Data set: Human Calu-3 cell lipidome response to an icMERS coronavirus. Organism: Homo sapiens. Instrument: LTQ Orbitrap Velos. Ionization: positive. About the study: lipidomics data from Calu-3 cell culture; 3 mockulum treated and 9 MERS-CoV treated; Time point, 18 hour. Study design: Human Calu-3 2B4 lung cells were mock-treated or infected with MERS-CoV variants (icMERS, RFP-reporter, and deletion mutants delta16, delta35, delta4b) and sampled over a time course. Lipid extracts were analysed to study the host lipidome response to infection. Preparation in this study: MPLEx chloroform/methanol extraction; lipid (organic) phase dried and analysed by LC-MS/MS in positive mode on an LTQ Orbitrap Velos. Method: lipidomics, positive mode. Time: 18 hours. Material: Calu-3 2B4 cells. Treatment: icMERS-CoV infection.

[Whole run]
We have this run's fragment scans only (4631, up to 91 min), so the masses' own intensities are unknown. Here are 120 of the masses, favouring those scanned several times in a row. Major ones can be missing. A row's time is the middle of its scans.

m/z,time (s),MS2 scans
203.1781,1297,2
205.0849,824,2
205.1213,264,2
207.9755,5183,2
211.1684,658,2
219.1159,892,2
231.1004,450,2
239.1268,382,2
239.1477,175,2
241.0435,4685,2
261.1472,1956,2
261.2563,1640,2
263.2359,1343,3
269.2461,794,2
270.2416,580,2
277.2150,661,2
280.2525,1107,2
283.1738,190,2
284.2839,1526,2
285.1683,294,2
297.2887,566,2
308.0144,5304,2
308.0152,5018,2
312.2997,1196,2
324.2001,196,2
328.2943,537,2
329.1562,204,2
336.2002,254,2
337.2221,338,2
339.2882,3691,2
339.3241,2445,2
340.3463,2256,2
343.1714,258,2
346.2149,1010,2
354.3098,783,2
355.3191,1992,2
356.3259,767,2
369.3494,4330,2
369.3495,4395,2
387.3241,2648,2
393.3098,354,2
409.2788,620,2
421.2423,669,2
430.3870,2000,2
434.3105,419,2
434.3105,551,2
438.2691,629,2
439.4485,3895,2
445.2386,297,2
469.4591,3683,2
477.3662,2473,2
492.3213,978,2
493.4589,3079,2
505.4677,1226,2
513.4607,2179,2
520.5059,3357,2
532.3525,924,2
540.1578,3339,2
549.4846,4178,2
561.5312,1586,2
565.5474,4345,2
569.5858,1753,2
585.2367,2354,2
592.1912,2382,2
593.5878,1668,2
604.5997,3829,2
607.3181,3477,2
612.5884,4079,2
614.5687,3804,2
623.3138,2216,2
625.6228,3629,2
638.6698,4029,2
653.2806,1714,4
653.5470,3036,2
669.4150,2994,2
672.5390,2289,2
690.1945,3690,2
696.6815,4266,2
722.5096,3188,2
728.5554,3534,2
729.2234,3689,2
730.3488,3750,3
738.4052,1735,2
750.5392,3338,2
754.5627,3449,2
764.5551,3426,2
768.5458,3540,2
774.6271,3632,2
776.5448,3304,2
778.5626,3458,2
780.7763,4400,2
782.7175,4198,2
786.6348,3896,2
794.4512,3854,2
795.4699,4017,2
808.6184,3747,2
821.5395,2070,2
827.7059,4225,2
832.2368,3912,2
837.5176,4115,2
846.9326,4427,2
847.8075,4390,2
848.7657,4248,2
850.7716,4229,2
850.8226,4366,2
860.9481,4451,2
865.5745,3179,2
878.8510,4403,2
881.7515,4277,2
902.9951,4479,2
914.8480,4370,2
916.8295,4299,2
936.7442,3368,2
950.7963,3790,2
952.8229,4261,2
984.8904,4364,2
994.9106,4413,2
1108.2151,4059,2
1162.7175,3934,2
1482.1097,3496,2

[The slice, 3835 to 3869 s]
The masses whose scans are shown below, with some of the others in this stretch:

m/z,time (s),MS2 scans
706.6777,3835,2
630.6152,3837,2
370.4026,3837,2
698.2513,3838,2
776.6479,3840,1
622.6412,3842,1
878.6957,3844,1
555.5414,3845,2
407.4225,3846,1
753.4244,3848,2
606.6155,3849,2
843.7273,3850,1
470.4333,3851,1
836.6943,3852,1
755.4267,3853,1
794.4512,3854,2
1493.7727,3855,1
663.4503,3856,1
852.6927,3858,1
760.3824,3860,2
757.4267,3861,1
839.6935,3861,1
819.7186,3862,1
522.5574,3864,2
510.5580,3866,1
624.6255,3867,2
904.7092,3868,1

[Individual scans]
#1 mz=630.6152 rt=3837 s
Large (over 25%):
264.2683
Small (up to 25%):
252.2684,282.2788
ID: A weak lead: Cer 42:2;O2, C42H81NO3, [M+H-H2O]+.
Fragment ions:
  252.2684 C17H34N+
  264.2683 C18H34N+
  282.2788 C18H36NO+

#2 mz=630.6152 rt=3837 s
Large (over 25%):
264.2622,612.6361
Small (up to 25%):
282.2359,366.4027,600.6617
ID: Ion formula probably C42H80NO2+. Another ion of the same compound would help confirm this. Much of the strong signal is not assigned to this ion.

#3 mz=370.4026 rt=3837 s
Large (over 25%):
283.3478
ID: Composition C24H52NO+; not identified further. A better scan would help confirm this. Much of the strong signal is not assigned to this ion.

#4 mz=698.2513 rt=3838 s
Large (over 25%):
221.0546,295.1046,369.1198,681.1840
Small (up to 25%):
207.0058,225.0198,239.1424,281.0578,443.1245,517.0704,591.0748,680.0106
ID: Likely siloxane background ion. A better scan would help confirm this.

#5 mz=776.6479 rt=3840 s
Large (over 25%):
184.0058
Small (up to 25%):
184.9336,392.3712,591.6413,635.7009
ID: Composition C44H91NO7P+; not identified further. A better scan would help confirm this.

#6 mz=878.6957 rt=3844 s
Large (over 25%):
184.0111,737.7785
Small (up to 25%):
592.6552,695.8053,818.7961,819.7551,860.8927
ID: Ion formula probably C52H97NO7P+. Another ion of the same compound would help confirm this. Much of the strong signal is not assigned to this ion.

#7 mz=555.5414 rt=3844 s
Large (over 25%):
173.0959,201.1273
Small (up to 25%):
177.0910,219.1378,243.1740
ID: Ion formula probably C34H71N2O3+. A better scan would help confirm this.

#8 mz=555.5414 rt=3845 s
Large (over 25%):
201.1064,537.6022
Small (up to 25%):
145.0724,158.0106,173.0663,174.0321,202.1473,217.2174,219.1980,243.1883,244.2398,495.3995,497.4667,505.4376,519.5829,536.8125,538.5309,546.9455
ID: Ion formula probably C34H71N2O3+. A better scan would help confirm this.

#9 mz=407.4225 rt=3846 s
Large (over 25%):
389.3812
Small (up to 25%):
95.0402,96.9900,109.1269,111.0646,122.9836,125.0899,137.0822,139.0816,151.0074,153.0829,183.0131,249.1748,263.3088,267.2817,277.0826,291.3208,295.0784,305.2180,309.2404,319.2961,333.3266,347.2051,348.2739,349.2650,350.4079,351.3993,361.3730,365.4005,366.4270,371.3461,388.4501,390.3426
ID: Composition C28H55O+; not identified further. A better scan would help confirm this. Much of the strong signal is not assigned to this ion.

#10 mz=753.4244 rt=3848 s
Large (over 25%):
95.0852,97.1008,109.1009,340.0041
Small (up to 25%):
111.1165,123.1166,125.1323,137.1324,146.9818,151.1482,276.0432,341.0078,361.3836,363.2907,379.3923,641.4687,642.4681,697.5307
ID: Fragments with one fitting formula: 151.1482 C11H19+, 137.1324 C10H17+, 125.1323 C9H17+, 123.1166 C9H15+, 111.1165 C8H15+, 109.1009 C8H13+, 97.1008 C7H13+, 95.0852 C7H11+.

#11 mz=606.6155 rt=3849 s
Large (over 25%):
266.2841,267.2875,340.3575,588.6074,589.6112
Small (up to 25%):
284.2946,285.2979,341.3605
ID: Ion C40H80NO2+, likely [M+H]+ of C40H79NO2; structure open.
Fragment ions:
  266.2841 C18H36N+
  284.2946 C18H38NO+
  340.3575 C22H46NO+
  588.6074 C40H78NO+ loss of H2O

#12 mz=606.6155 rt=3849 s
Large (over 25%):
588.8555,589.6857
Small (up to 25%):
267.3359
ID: Ion formula probably C40H80NO2+. Much of the strong signal is not assigned to this ion.

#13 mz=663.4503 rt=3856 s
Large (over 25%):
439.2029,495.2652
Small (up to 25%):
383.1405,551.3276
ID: Likely Tris(2,4-di-tert-butylphenyl)phosphate, CC(C)(C)c1ccc(OP(=O)(Oc2ccc(C(C)(C)C)cc2C(C)(C)C)Oc2ccc(C(C)(C)C)cc2C(C)(C)C)c(C(C)(C)C)c1 or a close isomer (C42H63O4P, [M+H]+).
Fragment ions:
  383.1405 C22H24O4P+
  439.2029 C26H32O4P+
  495.2652 C30H40O4P+
  551.3276 C34H48O4P+
Chance of each structure for C42H63O4P [M+H]+:
  Tris(2,4-di-tert-butylphenyl)phosphate, CC(C)(C)c1ccc(OP(=O)(Oc2ccc(C(C)(C)C)cc2C(C)(C)C)Oc2ccc(C(C)(C)C)cc2C(C)(C)C)c(C(C)(C)C)c1 0.43
  tris(3,5-ditert-butylphenyl) phosphate, CC(C)(C)c1cc(OP(=O)(Oc2cc(C(C)(C)C)cc(C(C)(C)C)c2)Oc2cc(C(C)(C)C)cc(C(C)(C)C)c2)cc(C(C)(C)C)c1 0.03
  none of these 0.54

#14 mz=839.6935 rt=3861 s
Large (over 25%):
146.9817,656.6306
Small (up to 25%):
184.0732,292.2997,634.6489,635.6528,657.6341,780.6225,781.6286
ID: Ion C47H97N2NaO6P+, likely [M+Na]+ of C47H97N2O6P; structure open.
Fragment ions:
  146.9817 C2H5NaO4P+
  634.6489 C42H84NO2+
  656.6306 C42H83NNaO2+
  780.6225 C44H88NNaO6P+ loss of C3H9N

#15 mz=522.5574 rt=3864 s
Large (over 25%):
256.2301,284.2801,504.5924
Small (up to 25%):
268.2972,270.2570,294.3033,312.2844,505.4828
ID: Ion formula probably C35H72NO+. A better scan would help confirm this.

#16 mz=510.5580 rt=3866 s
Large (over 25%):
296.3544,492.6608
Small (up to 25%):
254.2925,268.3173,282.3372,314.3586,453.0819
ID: Composition C34H72NO+; not identified further. A better scan would help confirm this.

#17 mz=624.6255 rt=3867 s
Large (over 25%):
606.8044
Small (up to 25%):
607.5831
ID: Ion formula probably C40H82NO3+. Much of the strong signal is not assigned to this ion.

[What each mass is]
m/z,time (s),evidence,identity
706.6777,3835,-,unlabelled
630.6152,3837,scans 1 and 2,"tentatively Cer 42:2;O2, C42H81NO3 [M+H-H2O]+"
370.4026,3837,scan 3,probably C24H52NO+ (the spectrum may be mixed)
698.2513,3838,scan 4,probably a siloxane background ion
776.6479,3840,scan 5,probably C44H91NO7P+
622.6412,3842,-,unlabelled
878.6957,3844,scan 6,tentatively C52H97NO7P+ (the spectrum may be mixed)
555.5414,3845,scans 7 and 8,tentatively C34H71N2O3+
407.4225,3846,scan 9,probably C28H55O+ (the spectrum may be mixed)
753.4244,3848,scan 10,unlabelled
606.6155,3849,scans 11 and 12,probably C40H79NO2 [M+H]+
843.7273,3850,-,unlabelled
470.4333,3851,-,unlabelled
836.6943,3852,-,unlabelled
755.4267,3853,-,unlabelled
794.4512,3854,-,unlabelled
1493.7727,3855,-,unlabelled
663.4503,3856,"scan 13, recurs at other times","likely Tris(2,4-di-tert-butylphenyl)phosphate or an isomer, C42H63O4P [M+H]+, usually a lab contaminant (perhaps background, or a peak's tail)"
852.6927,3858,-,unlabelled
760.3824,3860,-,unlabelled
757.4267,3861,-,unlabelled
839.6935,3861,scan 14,probably C47H97N2O6P [M+Na]+
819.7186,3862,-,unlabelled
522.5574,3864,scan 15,tentatively C35H72NO+
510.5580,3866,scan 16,probably C34H72NO+
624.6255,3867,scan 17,tentatively C40H82NO3+ (the spectrum may be mixed)
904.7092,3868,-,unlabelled